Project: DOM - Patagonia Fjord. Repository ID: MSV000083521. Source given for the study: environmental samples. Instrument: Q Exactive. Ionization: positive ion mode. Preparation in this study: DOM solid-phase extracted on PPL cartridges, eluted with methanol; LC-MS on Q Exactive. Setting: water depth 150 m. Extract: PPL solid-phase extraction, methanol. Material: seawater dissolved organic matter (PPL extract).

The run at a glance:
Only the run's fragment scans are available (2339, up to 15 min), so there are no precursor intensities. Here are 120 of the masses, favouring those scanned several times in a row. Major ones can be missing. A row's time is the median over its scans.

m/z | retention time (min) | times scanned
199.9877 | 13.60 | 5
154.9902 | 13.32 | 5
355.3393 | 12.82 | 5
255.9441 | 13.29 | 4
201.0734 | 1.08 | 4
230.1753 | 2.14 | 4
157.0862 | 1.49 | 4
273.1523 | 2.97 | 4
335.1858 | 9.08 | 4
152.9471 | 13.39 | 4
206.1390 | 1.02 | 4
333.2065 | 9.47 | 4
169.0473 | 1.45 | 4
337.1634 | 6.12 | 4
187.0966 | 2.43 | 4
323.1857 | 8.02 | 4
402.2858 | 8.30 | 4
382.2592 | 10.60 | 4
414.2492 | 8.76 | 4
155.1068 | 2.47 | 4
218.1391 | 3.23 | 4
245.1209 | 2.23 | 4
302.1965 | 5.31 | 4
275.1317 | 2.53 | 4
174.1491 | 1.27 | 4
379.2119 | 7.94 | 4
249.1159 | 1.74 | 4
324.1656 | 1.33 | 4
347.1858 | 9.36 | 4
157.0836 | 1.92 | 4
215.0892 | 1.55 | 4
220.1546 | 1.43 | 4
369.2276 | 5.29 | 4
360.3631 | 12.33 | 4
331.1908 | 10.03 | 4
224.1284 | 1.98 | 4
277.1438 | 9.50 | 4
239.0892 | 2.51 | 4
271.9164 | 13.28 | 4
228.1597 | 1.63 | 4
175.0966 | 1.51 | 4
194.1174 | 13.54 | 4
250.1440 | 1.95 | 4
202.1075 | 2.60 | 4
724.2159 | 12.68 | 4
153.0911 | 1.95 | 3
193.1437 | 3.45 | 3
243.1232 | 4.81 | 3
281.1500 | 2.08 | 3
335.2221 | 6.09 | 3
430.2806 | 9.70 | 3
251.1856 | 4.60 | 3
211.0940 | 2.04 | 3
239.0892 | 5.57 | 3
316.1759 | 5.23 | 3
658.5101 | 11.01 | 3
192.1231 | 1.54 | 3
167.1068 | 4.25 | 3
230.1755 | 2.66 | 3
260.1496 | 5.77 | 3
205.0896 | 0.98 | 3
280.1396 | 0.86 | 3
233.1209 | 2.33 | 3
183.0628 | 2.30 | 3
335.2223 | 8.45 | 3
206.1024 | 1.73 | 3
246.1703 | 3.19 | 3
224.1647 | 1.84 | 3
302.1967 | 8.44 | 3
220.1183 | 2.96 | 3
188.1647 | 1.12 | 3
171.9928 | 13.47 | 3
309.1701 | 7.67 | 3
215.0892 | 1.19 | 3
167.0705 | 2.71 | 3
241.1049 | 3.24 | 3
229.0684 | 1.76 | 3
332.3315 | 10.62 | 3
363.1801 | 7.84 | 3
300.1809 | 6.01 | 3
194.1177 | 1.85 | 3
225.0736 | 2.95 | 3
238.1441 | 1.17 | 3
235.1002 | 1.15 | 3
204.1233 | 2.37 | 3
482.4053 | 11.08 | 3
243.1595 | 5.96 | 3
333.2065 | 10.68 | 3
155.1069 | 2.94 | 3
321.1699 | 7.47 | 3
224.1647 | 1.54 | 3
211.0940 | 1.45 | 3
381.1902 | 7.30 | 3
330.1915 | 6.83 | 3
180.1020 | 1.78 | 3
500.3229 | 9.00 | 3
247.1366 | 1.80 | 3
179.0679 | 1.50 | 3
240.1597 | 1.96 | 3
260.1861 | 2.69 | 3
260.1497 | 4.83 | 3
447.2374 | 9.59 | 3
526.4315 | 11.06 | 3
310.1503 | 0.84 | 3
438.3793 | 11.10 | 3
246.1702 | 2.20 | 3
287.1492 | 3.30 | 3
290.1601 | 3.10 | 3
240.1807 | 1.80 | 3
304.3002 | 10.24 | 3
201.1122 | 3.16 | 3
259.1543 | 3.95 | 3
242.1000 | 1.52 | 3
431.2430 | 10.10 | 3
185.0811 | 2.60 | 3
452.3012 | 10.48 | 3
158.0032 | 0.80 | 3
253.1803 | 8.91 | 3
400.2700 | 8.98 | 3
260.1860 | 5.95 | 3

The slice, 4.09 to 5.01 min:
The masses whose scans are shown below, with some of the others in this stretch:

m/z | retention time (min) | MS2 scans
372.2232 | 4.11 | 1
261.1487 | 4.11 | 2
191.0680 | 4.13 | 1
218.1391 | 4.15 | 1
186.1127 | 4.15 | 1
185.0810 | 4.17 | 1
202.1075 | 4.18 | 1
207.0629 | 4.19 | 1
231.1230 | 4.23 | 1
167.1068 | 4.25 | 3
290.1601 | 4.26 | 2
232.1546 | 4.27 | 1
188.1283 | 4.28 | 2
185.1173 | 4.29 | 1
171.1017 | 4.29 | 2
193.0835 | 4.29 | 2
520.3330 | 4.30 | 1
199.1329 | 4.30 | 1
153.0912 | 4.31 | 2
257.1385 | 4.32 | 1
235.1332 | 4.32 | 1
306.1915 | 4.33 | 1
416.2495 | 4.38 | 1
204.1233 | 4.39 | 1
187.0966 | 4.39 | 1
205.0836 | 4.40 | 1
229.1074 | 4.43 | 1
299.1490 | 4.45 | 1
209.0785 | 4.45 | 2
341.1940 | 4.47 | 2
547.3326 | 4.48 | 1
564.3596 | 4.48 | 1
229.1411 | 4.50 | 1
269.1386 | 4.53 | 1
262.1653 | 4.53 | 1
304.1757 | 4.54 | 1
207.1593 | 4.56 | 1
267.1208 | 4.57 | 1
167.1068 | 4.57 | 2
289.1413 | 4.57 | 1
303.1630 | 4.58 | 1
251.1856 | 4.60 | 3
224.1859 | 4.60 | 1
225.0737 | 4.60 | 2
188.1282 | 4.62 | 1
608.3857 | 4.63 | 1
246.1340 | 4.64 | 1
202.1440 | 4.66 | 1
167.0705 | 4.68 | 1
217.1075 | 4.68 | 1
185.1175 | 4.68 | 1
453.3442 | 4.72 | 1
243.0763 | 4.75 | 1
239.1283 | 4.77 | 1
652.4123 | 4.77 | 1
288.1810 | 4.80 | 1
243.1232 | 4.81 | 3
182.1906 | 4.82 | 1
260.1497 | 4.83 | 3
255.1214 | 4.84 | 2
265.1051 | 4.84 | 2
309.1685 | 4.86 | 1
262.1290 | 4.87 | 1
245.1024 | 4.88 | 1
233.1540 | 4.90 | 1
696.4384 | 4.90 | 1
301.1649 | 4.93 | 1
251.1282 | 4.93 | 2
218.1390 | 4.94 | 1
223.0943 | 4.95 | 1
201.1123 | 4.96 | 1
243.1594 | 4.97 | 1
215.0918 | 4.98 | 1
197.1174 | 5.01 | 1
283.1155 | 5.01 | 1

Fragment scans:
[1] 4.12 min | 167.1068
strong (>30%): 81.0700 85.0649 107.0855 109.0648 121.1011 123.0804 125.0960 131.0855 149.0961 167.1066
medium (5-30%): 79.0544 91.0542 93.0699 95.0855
Ion formula C10H15O2+; adduct and structure open.
Assigned peaks:
  79.0544 = C6H7+ loss of C4H8O2
  81.0700 = C6H9+ loss of C4H6O2
  85.0649 = C5H9O+ loss of C5H6O
  91.0542 = C7H7+ loss of C3H8O2
  93.0699 = C7H9+ loss of C3H6O2
  95.0855 = C7H11+ loss of C3H4O2
  107.0855 = C8H11+ loss of C2H4O2
  109.0648 = C7H9O+ loss of C3H6O
  125.0960 = C8H13O+ loss of C2H2O
  131.0855 = C10H11+ loss of 2 H2O
  167.1066 = C10H15O2+ precursor

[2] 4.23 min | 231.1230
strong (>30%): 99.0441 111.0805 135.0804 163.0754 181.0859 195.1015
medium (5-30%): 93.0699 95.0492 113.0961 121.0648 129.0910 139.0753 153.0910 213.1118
Likely formula C11H18O5 ([M+H]+, ion C11H19O5+).
Assigned peaks:
  93.0699 = C7H9+ loss of C4H10O5
  95.0492 = C6H7O+ loss of C5H12O4
  99.0441 = C5H7O2+ loss of C6H12O3
  111.0805 = C7H11O+ loss of C4H8O4
  113.0961 = C7H13O+ loss of C4H6O4
  129.0910 = C7H13O2+ loss of C4H6O3
  139.0753 = C8H11O2+ loss of C3H8O3
  153.0910 = C9H13O2+ loss of C2H6O3
  163.0754 = C10H11O2+
  181.0859 = C10H13O3+
  195.1015 = C11H15O3+ loss of 2 H2O
  213.1118 = C11H17O4+ loss of H2O

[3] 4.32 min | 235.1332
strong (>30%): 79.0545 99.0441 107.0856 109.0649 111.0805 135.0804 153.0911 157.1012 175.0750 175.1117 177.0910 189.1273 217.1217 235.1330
Ion formula C14H19O3+; adduct and structure open.
Assigned peaks:
  79.0545 = C6H7+ loss of C8H12O3
  99.0441 = C5H7O2+ loss of C9H12O
  107.0856 = C8H11+ loss of C6H8O3
  109.0649 = C7H9O+ loss of C7H10O2
  111.0805 = C7H11O+ loss of C7H8O2
  153.0911 = C9H13O2+ loss of C5H6O
  157.1012 = C12H13+ loss of C2H6O3
  175.0750 = C11H11O2+ loss of C3H8O
  175.1117 = C12H15O+ loss of C2H4O2
  177.0910 = C11H13O2+ loss of C3H6O
  189.1273 = C13H17O+ loss of CH2O2
  217.1217 = C14H17O2+ loss of H2O
  235.1330 = C14H19O3+ precursor

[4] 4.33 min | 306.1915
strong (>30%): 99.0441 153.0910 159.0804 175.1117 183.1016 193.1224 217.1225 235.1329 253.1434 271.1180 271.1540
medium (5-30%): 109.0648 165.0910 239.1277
Likely formula C14H24O6 ([M+NH4]+, ion C14H28NO6+).
Assigned peaks:
  99.0441 = C5H7O2+
  109.0648 = C7H9O+
  153.0910 = C9H13O2+
  159.0804 = C11H11O+
  175.1117 = C12H15O+
  193.1224 = C12H17O2+
  217.1225 = C14H17O2+
  235.1329 = C14H19O3+
  239.1277 = C13H19O4+
  253.1434 = C14H21O4+ loss of 2 H2O + NH3
  271.1540 = C14H23O5+ loss of H2O + NH3

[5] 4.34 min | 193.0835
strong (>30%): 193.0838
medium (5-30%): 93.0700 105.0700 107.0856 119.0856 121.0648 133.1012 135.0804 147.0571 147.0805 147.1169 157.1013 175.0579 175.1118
Tentative composition C9H14NaO3+.

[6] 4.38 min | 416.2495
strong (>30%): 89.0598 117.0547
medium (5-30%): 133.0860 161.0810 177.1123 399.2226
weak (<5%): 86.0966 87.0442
[M+NH4]+ of C17H34O10; a weak lead is COC(=O)COCCOCCOCCOCCOCCOCCOCCO or something close to it. Likely class: Carboxylic acids and derivatives.
Chance of each structure for C17H34O10 [M+NH4]+:
  COC(=O)COCCOCCOCCOCCOCCOCCOCCO: 38%
  other: 62%
Assigned peaks:
  89.0598 = C4H9O2+
  117.0547 = C5H9O3+
  161.0810 = C7H13O4+
  177.1123 = C8H17O4+
  399.2226 = C17H35O10+ loss of NH3

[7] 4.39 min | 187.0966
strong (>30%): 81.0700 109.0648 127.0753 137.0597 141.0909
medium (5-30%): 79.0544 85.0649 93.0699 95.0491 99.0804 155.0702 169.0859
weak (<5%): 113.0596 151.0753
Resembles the [M+H]+ spectrum of a known compound (CC=CC(CC(=O)O)CC(=O)O, m/z 173.0808); the precursor differs by +CH2. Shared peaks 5, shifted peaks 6. So [M+H]+ of C9H14O4. The scaffold is a hypothesis.
Assigned peaks:
  79.0544 = C6H7+ loss of C3H8O4
  81.0700 = C6H9+ loss of C3H6O4
  85.0649 = C5H9O+ loss of C4H6O3
  93.0699 = C7H9+ loss of C2H6O4
  95.0491 = C6H7O+ loss of C3H8O3
  99.0804 = C6H11O+ loss of C3H4O3
  109.0648 = C7H9O+ loss of C2H6O3
  113.0596 = C6H9O2+ loss of C3H6O2
  127.0753 = C7H11O2+ loss of C2H4O2
  137.0597 = C8H9O2+
  141.0909 = C8H13O2+ loss of CH2O2
  151.0753 = C9H11O2+ loss of 2 H2O
  155.0702 = C8H11O3+ loss of CH4O
  169.0859 = C9H13O3+ loss of H2O

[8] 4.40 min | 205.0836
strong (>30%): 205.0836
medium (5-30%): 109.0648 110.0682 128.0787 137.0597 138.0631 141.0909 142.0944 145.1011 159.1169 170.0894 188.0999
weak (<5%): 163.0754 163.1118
Tentative composition C10H14NaO3+. This scan alone may not settle the call.

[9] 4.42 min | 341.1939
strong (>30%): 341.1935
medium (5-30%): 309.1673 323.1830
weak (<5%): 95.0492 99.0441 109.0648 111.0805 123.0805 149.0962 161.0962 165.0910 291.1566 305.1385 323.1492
Likely formula C16H30O6 ([M+Na]+, ion C16H30NaO6+).
Assigned peaks:
  95.0492 = C6H7O+
  99.0441 = C5H7O2+
  109.0648 = C7H9O+
  111.0805 = C7H11O+
  161.0962 = C11H13O+
  309.1673 = C15H26NaO5+ loss of CH4O
  323.1830 = C16H28NaO5+ loss of H2O
  341.1935 = C16H30NaO6+ precursor

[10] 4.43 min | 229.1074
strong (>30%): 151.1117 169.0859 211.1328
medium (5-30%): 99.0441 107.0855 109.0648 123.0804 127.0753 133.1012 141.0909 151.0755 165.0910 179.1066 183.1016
Likely formula C11H16O5 ([M+H]+, ion C11H17O5+).
Assigned peaks:
  99.0441 = C5H7O2+ loss of C6H10O3
  107.0855 = C8H11+ loss of C3H6O5
  109.0648 = C7H9O+ loss of C4H8O4
  127.0753 = C7H11O2+ loss of C4H6O3
  141.0909 = C8H13O2+ loss of C3H4O3
  151.0755 = C9H11O2+ loss of C2H6O3
  151.1117 = C10H15O+ loss of CH2O4
  169.0859 = C9H13O3+ loss of C2H4O2
  183.1016 = C10H15O3+ loss of CH2O2

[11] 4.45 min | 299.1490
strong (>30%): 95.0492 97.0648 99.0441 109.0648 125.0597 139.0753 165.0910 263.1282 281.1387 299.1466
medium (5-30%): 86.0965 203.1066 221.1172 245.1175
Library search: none. Formula: undetermined. Precursor loses H2O to 281.1387, 2 H2O to 263.1282, 3 H2O to 245.1175. Fragments with one fitting formula: 139.0753 C8H11O2+, 109.0648 C7H9O+, 99.0441 C5H7O2+, 97.0648 C6H9O+, 95.0492 C6H7O+, 86.0965 C5H12N+.

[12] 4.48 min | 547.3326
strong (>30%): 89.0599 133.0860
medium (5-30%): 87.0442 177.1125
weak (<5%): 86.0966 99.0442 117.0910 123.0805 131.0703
Likely dodecaethylene glycol, OCCOCCOCCOCCOCCOCCOCCOCCOCCOCCOCCOCCO (C24H50O13, [M+H]+). Likely class: Organooxygen compounds.
Chance of each structure for C24H50O13 [M+H]+:
  dodecaethylene glycol, OCCOCCOCCOCCOCCOCCOCCOCCOCCOCCOCCOCCO: 82%
  other: 18%
Assigned peaks:
  87.0442 = C4H7O2+
  89.0599 = C4H9O2+ (*CCOCCO)
  177.1125 = C8H17O4+ (*CCOCCOCCOCCO)

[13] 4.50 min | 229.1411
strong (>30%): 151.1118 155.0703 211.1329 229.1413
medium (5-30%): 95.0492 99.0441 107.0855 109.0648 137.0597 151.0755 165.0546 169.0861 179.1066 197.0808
Ion formula C10H22NaO4+; adduct and structure open. This ion alone may not settle the call.

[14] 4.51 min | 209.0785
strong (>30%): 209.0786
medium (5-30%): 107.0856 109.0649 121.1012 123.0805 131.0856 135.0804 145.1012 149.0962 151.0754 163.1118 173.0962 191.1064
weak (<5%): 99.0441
Appears at about the same time as scan 7, and the two masses fit one molecule, C9H14O4, as [M+H]+ there and [M+Na]+ here. That would make the ion C9H14NaO4+.
Assigned peaks:
  99.0441 = C5H7O2+ loss of C4H7NaO2
  107.0856 = C8H11+ loss of CH3NaO4
  109.0649 = C7H9O+ loss of C2H5NaO3
  151.0754 = C9H11O2+
  209.0786 = C9H14NaO4+ precursor

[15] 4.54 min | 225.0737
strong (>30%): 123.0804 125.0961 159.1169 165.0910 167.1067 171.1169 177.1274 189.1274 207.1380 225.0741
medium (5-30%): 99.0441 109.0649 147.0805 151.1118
Tentative composition C9H14NaO5+. This scan alone may not settle the call. Some main peaks are unassigned, so the spectrum may be mixed.

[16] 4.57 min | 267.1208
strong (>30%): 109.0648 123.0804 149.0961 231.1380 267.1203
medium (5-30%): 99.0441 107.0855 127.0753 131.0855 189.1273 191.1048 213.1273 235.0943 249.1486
Likely formula C12H20O5 ([M+Na]+, ion C12H20NaO5+).
Assigned peaks:
  99.0441 = C5H7O2+ loss of C7H13NaO3
  107.0855 = C8H11+ loss of C4H9NaO5
  109.0648 = C7H9O+ loss of C5H11NaO4
  127.0753 = C7H11O2+ loss of C5H9NaO3
  131.0855 = C10H11+
  191.1048 = C10H16NaO2+ loss of C2H4O3
  235.0943 = C11H16NaO4+ loss of CH4O
  267.1203 = C12H20NaO5+ precursor

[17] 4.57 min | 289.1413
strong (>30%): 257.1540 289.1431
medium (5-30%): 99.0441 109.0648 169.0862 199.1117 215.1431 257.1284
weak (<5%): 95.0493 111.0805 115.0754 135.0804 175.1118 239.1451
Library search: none. Formula: undetermined. Fragments with one fitting formula: 169.0862 C9H13O3+, 115.0754 C6H11O2+, 111.0805 C7H11O+, 109.0648 C7H9O+, 99.0441 C5H7O2+, 95.0493 C6H7O+.

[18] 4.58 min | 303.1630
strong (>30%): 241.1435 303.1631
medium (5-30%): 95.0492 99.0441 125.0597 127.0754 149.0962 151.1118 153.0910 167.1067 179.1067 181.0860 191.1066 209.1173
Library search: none. Ranked ion formulas (unconfirmed): C15H27O4S+, score 0.88. Top candidate: [M+H]+ of C15H26O4S. Under C15H27O4S+: assigned ions: 241.1435 C13H21O4+, 209.1173 C12H17O3+, 191.1066 C12H15O2+, 181.0860 C10H13O3+, 179.1067 C11H15O2+, 167.1067 C10H15O2+, 153.0910 C9H13O2+, 151.1118 C10H15O+, 127.0754 C7H11O2+, 99.0441 C5H7O2+, 95.0492 C6H7O+.

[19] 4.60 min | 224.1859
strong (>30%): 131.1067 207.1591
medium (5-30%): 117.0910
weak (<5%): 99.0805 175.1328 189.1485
Likely formula C10H22O4 ([M+NH4]+, ion C10H26NO4+). Likely class: Organooxygen compounds.
Chance of each structure for C10H22O4 [M+NH4]+:
  COCC(C)OCC(C)OCC(C)O: 8%
  3-[3-(3-methoxypropoxy)propoxy]propan-1-ol, COCCCOCCCOCCCO: 7%
  1-[1-(2-methoxypropoxy)propan-2-yloxy]propan-2-ol, COC(C)COCC(C)OCC(C)O: 7%
  1-[2-(2-methoxypropoxy)propoxy]propan-2-ol, COC(C)COC(C)COCC(C)O: 3%
  other: 75%
Assigned peaks:
  117.0910 = C6H13O2+
  131.1067 = C7H15O2+
  207.1591 = C10H23O4+ loss of NH3

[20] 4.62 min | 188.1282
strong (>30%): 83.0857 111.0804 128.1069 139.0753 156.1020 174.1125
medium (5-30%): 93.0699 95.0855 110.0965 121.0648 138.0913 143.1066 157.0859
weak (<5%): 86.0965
Likely formula C9H17NO3 ([M+H]+, ion C9H18NO3+). Likely class: Fatty Acyls.
Chance of each structure for C9H17NO3 [M+H]+:
  methyl 8-amino-8-oxooctanoate, COC(=O)CCCCCCC(N)=O: 35%
  9-amino-9-oxononanoic acid, NC(=O)CCCCCCCC(=O)O: 4%
  other: 61%
Assigned peaks:
  83.0857 = C6H11+ loss of C3H7NO3
  86.0965 = C5H12N+ loss of C4H6O3
  93.0699 = C7H9+
  95.0855 = C7H11+ loss of C2H7NO3
  110.0965 = C7H12N+ loss of C2H6O3
  111.0804 = C7H11O+ loss of C2H7NO2
  128.1069 = C7H14NO+ loss of C2H4O2
  138.0913 = C8H12NO+
  139.0753 = C8H11O2+
  143.1066 = C8H15O2+ loss of CH3NO
  156.1020 = C8H14NO2+ loss of CH4O
  157.0859 = C8H13O3+ loss of CH5N
  174.1125 = C8H16NO3+ loss of CH2

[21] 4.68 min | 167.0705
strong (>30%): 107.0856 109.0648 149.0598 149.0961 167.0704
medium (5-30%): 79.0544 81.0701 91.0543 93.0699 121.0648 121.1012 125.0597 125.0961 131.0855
Ion formula C9H11O3+; adduct and structure open.
Assigned peaks:
  79.0544 = C6H7+ loss of C3H4O3
  81.0701 = C6H9+ loss of C3H2O3
  91.0543 = C7H7+ loss of C2H4O3
  93.0699 = C7H9+ loss of C2H2O3
  109.0648 = C7H9O+ loss of C2H2O2
  149.0598 = C9H9O2+ loss of H2O
  167.0704 = C9H11O3+ precursor

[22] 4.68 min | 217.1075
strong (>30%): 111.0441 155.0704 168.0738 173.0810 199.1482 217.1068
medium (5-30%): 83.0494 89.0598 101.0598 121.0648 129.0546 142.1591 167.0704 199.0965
Likely formula C10H16O5 ([M+H]+, ion C10H17O5+).
Assigned peaks:
  83.0494 = C5H7O+ loss of C5H10O4
  89.0598 = C4H9O2+ loss of C6H8O3
  101.0598 = C5H9O2+ loss of C5H8O3
  111.0441 = C6H7O2+ loss of C4H10O3
  129.0546 = C6H9O3+ loss of C4H8O2
  155.0704 = C8H11O3+ loss of C2H6O2
  167.0704 = C9H11O3+
  173.0810 = C8H13O4+ loss of C2H4O
  199.0965 = C10H15O4+ loss of H2O
  217.1068 = C10H17O5+ precursor

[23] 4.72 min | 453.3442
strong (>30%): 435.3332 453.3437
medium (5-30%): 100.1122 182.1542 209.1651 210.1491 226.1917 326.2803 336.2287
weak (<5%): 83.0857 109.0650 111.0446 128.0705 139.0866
Ion formula C24H45N4O4+; adduct and structure open. Likely class: Lactams.
Assigned peaks:
  83.0857 = C6H11+
  100.1122 = C6H14N+
  109.0650 = C7H9O+
  111.0446 = C6H7O2+
  128.0705 = C6H10NO2+
  139.0866 = C7H11N2O+
  182.1542 = C11H20NO+
  209.1651 = C12H21N2O+
  210.1491 = C12H20NO2+
  226.1917 = C12H24N3O+
  326.2803 = C18H36N3O2+ loss of C6H9NO2
  336.2287 = C18H30N3O3+ loss of C6H15NO
  435.3332 = C24H43N4O3+ loss of H2O
  453.3437 = C24H45N4O4+ precursor

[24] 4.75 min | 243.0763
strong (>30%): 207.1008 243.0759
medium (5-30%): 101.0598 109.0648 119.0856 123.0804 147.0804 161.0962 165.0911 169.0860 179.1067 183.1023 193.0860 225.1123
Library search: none. Formula: undetermined. Fragments with one fitting formula: 119.0856 C9H11+, 109.0648 C7H9O+, 101.0598 C5H9O2+.

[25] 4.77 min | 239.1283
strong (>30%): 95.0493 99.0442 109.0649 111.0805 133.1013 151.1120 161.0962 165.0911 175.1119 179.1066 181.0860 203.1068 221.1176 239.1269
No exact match. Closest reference: artemisinin, CC1CCC2C(C)C(=O)OC3OC4(C)CCC1C32OO4 ([M+H-H2O]+ 265.1434), shifted by -26.0157 (-C2H2). 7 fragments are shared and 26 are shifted. That gives C13H19O4+. The scaffold is a hypothesis.
Assigned peaks:
  95.0493 = C6H7O+ loss of C7H12O3
  99.0442 = C5H7O2+ loss of C8H12O2
  109.0649 = C7H9O+ loss of C6H10O3
  151.1120 = C10H15O+ loss of C3H4O3
  161.0962 = C11H13O+ loss of C2H6O3
  175.1119 = C12H15O+ loss of CH2O2 + H2O
  179.1066 = C11H15O2+ loss of C2H4O2
  181.0860 = C10H13O3+ loss of C3H6O
  203.1068 = C13H15O2+ loss of 2 H2O
  221.1176 = C13H17O3+ loss of H2O
  239.1269 = C13H19O4+ precursor

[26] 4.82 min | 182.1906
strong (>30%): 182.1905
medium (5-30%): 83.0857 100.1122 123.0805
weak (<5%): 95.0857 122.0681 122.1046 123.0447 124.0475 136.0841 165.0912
Ion formula C12H24N+; adduct and structure open.

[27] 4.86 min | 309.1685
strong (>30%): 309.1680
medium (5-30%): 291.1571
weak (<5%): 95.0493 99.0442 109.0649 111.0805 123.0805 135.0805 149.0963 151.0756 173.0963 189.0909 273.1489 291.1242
Tentative composition C15H26NaO5+. This ion alone may not settle the call.
Assigned peaks:
  95.0493 = C6H7O+
  99.0442 = C5H7O2+
  109.0649 = C7H9O+
  111.0805 = C7H11O+ loss of C8H15NaO4
  151.0756 = C9H11O2+
  173.0963 = C12H13O+
  189.0909 = C12H13O2+
  291.1571 = C15H24NaO4+ loss of H2O
  309.1680 = C15H26NaO5+ precursor

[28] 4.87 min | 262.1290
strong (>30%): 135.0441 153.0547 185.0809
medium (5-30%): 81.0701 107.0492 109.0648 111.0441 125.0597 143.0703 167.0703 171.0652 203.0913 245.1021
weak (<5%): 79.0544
Likely formula C11H16O6 ([M+NH4]+, ion C11H20NO6+).
Assigned peaks:
  79.0544 = C6H7+ loss of C5H13NO6
  81.0701 = C6H9+ loss of C5H11NO6
  107.0492 = C7H7O+
  109.0648 = C7H9O+ loss of C4H11NO5
  111.0441 = C6H7O2+ loss of C5H13NO4
  135.0441 = C8H7O2+
  143.0703 = C7H11O3+ loss of C4H9NO3
  153.0547 = C8H9O3+
  167.0703 = C9H11O3+
  171.0652 = C8H11O4+ loss of C3H9NO2
  185.0809 = C9H13O4+ loss of C2H7NO2
  203.0913 = C9H15O5+ loss of C2H5NO
  245.1021 = C11H17O6+ loss of NH3

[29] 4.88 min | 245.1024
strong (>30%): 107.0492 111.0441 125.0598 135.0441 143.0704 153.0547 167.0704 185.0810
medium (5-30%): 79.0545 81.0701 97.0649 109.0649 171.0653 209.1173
Elutes with scan 28, and together they fit one molecule, C11H16O6, as [M+NH4]+ there and [M+H]+ here. The ion is then C11H17O6+.
Assigned peaks:
  79.0545 = C6H7+ loss of C5H10O6
  81.0701 = C6H9+ loss of C5H8O6
  97.0649 = C6H9O+ loss of C5H8O5
  107.0492 = C7H7O+ loss of C4H10O5
  109.0649 = C7H9O+ loss of C4H8O5
  111.0441 = C6H7O2+ loss of C5H10O4
  135.0441 = C8H7O2+
  143.0704 = C7H11O3+ loss of C4H6O3
  153.0547 = C8H9O3+ loss of C3H8O3
  167.0704 = C9H11O3+ loss of C2H6O3
  171.0653 = C8H11O4+ loss of C3H6O2
  185.0810 = C9H13O4+ loss of C2H4O2

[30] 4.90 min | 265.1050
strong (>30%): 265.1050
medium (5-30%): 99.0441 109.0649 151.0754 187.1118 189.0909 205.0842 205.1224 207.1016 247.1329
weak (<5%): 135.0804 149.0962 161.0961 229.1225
Likely formula C12H18O5 ([M+Na]+, ion C12H18NaO5+).
Assigned peaks:
  99.0441 = C5H7O2+ loss of C7H11NaO3
  109.0649 = C7H9O+ loss of C5H9NaO4
  151.0754 = C9H11O2+ loss of C3H7NaO3
  161.0961 = C11H13O+
  189.0909 = C12H13O2+
  205.0842 = C10H14NaO3+ loss of C2H4O2
  207.1016 = C12H15O3+
  265.1050 = C12H18NaO5+ precursor

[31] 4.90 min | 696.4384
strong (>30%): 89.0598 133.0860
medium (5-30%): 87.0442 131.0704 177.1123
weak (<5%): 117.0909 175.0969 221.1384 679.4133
Likely HO-PEG15-OH, OCCOCCOCCOCCOCCOCCOCCOCCOCCOCCOCCOCCOCCOCCOCCO (C30H62O16, [M+NH4]+). Likely class: Organooxygen compounds.
Chance of each structure for C30H62O16 [M+NH4]+:
  HO-PEG15-OH, OCCOCCOCCOCCOCCOCCOCCOCCOCCOCCOCCOCCOCCOCCOCCO: 89%
  other: 11%
Assigned peaks:
  87.0442 = C4H7O2+
  89.0598 = C4H9O2+ (*CCOCCO)
  131.0704 = C6H11O3+
  177.1123 = C8H17O4+ (*CCOCCOCCOCCO)

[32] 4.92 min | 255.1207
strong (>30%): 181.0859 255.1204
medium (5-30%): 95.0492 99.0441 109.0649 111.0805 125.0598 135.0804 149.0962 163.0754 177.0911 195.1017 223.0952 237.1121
Tentative composition C11H20NaO5+. This ion alone may not settle the call.
Assigned peaks:
  95.0492 = C6H7O+
  99.0441 = C5H7O2+ loss of C6H13NaO3
  109.0649 = C7H9O+
  111.0805 = C7H11O+ loss of C4H9NaO4
  163.0754 = C10H11O2+
  177.0911 = C11H13O2+
  181.0859 = C10H13O3+
  195.1017 = C11H15O3+
  255.1204 = C11H20NaO5+ precursor

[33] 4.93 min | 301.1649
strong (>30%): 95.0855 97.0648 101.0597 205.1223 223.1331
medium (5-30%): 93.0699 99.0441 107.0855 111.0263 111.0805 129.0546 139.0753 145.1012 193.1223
Likely formula C15H24O6 ([M+H]+, ion C15H25O6+).
Assigned peaks:
  93.0699 = C7H9+
  95.0855 = C7H11+
  97.0648 = C6H9O+
  99.0441 = C5H7O2+
  101.0597 = C5H9O2+
  107.0855 = C8H11+ loss of C7H14O6
  111.0805 = C7H11O+ loss of C8H14O5
  129.0546 = C6H9O3+ loss of C9H16O3
  139.0753 = C8H11O2+ loss of C7H14O4
  193.1223 = C12H17O2+ loss of C3H8O4
  205.1223 = C13H17O2+
  223.1331 = C13H19O3+ loss of C2H6O3

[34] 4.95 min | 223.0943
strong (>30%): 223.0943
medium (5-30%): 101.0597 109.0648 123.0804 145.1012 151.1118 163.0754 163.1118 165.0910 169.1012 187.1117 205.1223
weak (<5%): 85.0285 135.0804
Likely formula C10H16O4 ([M+Na]+, ion C10H16NaO4+).
Assigned peaks:
  85.0285 = C4H5O2+ loss of C6H11NaO2
  101.0597 = C5H9O2+ loss of C5H7NaO2
  109.0648 = C7H9O+ loss of C3H7NaO3
  163.0754 = C10H11O2+
  223.0943 = C10H16NaO4+ precursor

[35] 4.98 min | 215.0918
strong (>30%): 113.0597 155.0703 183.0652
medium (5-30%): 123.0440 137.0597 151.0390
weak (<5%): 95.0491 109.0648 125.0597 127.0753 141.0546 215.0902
Likely formula C10H14O5 ([M+H]+, ion C10H15O5+).
Chance of each structure for C10H14O5 [M+H]+:
  dimethyl 2-(2-methylidene-3-oxobutyl)propanedioate, C=C(CC(C(=O)OC)C(=O)OC)C(C)=O: 19%
  dimethyl 1-methyl-5-oxocyclopentane-1,2-dicarboxylate, COC(=O)C1CCC(=O)C1(C)C(=O)OC: 5%
  dimethyl 2-[(E)-4-oxopent-2-enyl]propanedioate, COC(=O)C(CC=CC(C)=O)C(=O)OC: 5%
  dimethyl (E)-6-oxooct-2-enedioate, COC(=O)C=CCCC(=O)CC(=O)OC: 4%
  other: 67%
Assigned peaks:
  95.0491 = C6H7O+ loss of C4H8O4
  113.0597 = C6H9O2+ loss of C4H6O3
  123.0440 = C7H7O2+ loss of C3H8O3
  137.0597 = C8H9O2+ loss of C2H6O3
  151.0390 = C8H7O3+
  155.0703 = C8H11O3+ loss of C2H4O2
  183.0652 = C9H11O4+ loss of CH4O
  215.0902 = C10H15O5+ precursor

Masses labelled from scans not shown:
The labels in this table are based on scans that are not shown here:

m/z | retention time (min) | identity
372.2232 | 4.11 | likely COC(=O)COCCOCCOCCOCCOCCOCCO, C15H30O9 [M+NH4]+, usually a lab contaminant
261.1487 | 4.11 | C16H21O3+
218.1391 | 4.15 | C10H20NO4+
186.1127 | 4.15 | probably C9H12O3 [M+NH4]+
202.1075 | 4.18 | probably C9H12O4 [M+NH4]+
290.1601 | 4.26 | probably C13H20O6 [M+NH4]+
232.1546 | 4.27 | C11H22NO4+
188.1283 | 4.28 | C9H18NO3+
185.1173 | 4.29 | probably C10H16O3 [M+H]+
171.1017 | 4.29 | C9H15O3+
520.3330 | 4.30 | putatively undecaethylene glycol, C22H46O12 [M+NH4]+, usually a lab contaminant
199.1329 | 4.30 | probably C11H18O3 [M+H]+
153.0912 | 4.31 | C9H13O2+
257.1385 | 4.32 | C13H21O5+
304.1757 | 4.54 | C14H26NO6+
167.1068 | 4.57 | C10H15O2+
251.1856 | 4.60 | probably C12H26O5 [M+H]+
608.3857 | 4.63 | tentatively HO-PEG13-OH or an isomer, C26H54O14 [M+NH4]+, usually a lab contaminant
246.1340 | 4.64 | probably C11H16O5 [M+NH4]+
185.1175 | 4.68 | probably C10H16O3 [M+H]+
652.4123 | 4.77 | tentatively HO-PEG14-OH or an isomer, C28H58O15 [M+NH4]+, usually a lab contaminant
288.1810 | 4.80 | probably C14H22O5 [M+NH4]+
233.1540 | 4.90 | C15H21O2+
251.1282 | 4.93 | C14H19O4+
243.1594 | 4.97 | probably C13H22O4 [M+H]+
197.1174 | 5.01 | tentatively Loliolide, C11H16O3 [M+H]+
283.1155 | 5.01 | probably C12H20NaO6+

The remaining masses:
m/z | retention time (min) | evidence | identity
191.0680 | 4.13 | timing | probably [M+Na]+ of the molecule that gives 186.1127 (C9H12O3)
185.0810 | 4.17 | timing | probably [M+H]+ of the molecule that gives 202.1075 (C9H12O4)
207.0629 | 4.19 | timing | probably [M+Na]+ of the molecule that gives 202.1075 (C9H12O4)
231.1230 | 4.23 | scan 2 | probably C11H18O5 [M+H]+
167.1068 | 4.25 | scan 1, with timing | probably [M+H-H2O]+ of the molecule that gives 185.1173 (C10H16O3)
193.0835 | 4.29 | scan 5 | tentatively C9H14NaO3+
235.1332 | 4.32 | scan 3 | C14H19O3+
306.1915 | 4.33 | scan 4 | probably C14H24O6 [M+NH4]+
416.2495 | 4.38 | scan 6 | tentatively COC(=O)COCCOCCOCCOCCOCCOCCOCCO or an isomer, C17H34O10 [M+NH4]+, usually a lab contaminant
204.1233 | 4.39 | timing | probably [M+NH4]+ of the molecule that gives 187.0966 (C9H14O4)
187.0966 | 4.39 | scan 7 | probably C9H14O4 [M+H]+
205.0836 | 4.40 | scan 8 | tentatively C10H14NaO3+
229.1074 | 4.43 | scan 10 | probably C11H16O5 [M+H]+
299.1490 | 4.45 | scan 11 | unknown
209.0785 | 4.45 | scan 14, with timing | probably [M+Na]+ of the molecule that gives 187.0966 (C9H14O4)
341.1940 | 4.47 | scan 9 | probably C16H30O6 [M+Na]+
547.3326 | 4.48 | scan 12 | likely dodecaethylene glycol, C24H50O13 [M+H]+, usually a lab contaminant
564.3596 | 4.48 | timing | probably [M+NH4]+ of the molecule that gives 547.3326 (likely dodecaethylene glycol), usually a lab contaminant
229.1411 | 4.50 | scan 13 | probably C10H22NaO4+
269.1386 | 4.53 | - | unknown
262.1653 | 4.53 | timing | probably [M+NH4]+ of the molecule that gives 267.1208 (C12H20O5)
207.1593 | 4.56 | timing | probably [M+H]+ of the molecule that gives 224.1859 (C10H22O4)
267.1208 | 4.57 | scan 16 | probably C12H20O5 [M+Na]+
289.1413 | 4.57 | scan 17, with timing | probably [M+K]+ of the molecule that gives 251.1856 (C12H26O5)
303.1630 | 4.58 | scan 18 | unknown
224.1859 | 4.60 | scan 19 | probably C10H22O4 [M+NH4]+
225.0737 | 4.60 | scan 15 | tentatively C9H14NaO5+ (the spectrum may be mixed)
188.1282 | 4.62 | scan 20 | probably C9H17NO3 [M+H]+
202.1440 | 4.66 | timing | probably [M+NH4]+ of the molecule that gives 185.1175 (C10H16O3)
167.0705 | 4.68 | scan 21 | C9H11O3+
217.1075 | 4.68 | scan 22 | probably C10H16O5 [M+H]+
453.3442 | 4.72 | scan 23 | C24H45N4O4+
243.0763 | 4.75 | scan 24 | unknown
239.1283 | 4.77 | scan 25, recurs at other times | C13H19O4+ (perhaps background, or a peak's tail)
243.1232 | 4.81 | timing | probably [M+H]+ of the molecule that gives 265.1051 (C12H18O5)
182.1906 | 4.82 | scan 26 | probably C12H24N+
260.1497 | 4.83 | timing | probably [M+NH4]+ of the molecule that gives 265.1051 (C12H18O5)
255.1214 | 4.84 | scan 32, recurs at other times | tentatively C11H20NaO5+ (perhaps background, or a peak's tail)
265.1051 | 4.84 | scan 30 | probably C12H18O5 [M+Na]+
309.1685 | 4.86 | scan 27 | tentatively C15H26NaO5+
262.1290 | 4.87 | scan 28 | probably C11H16O6 [M+NH4]+
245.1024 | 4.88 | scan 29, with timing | probably [M+H]+ of the molecule that gives 262.1290 (C11H16O6)
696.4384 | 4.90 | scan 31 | likely HO-PEG15-OH, C30H62O16 [M+NH4]+, usually a lab contaminant
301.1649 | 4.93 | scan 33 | probably C15H24O6 [M+H]+
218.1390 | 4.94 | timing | probably [M+NH4]+ of the molecule that gives 223.0943 (C10H16O4)
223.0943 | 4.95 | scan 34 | probably C10H16O4 [M+Na]+
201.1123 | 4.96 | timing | probably [M+H]+ of the molecule that gives 223.0943 (C10H16O4)
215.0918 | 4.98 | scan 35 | probably C10H14O5 [M+H]+

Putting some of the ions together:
- At 4.15 min, 2 masses probably come from one molecule, C9H12O3: 186.1127 [M+NH4]+ and 191.0680 [M+Na]+.
- At 4.18 min, 3 masses probably come from one molecule, C9H12O4: 202.1075 [M+NH4]+, 185.0810 [M+H]+ and 207.0629 [M+Na]+.
- At 4.29 min, 2 masses probably come from one molecule, C10H16O3: 185.1173 [M+H]+ and 167.1068 [M+H-H2O]+.
- At 4.39 min, 3 masses probably come from one molecule, C9H14O4: 187.0966 [M+H]+, 209.0785 [M+Na]+ and 204.1233 [M+NH4]+.
- At 4.48 min, 2 masses probably come from one molecule, likely dodecaethylene glycol (C24H50O13), usually a lab contaminant: 547.3326 [M+H]+ and 564.3596 [M+NH4]+.
- At 4.57 min, 2 masses probably come from one molecule, C12H20O5: 267.1208 [M+Na]+ and 262.1653 [M+NH4]+.
- At 4.60 min, 2 masses probably come from one molecule, C12H26O5: 251.1856 [M+H]+ and 289.1413 [M+K]+.
- At 4.60 min, 2 masses probably come from one molecule, C10H22O4: 224.1859 [M+NH4]+ and 207.1593 [M+H]+.
- At 4.68 min, 2 masses probably come from one molecule, C10H16O3: 185.1175 [M+H]+ and 202.1440 [M+NH4]+.
- At 4.84 min, 3 masses probably come from one molecule, C12H18O5: 265.1051 [M+Na]+, 243.1232 [M+H]+ and 260.1497 [M+NH4]+.
- At 4.87 min, 2 masses probably come from one molecule, C11H16O6: 262.1290 [M+NH4]+ and 245.1024 [M+H]+.
- At 4.95 min, 3 masses probably come from one molecule, C10H16O4: 223.0943 [M+Na]+, 201.1123 [M+H]+ and 218.1390 [M+NH4]+.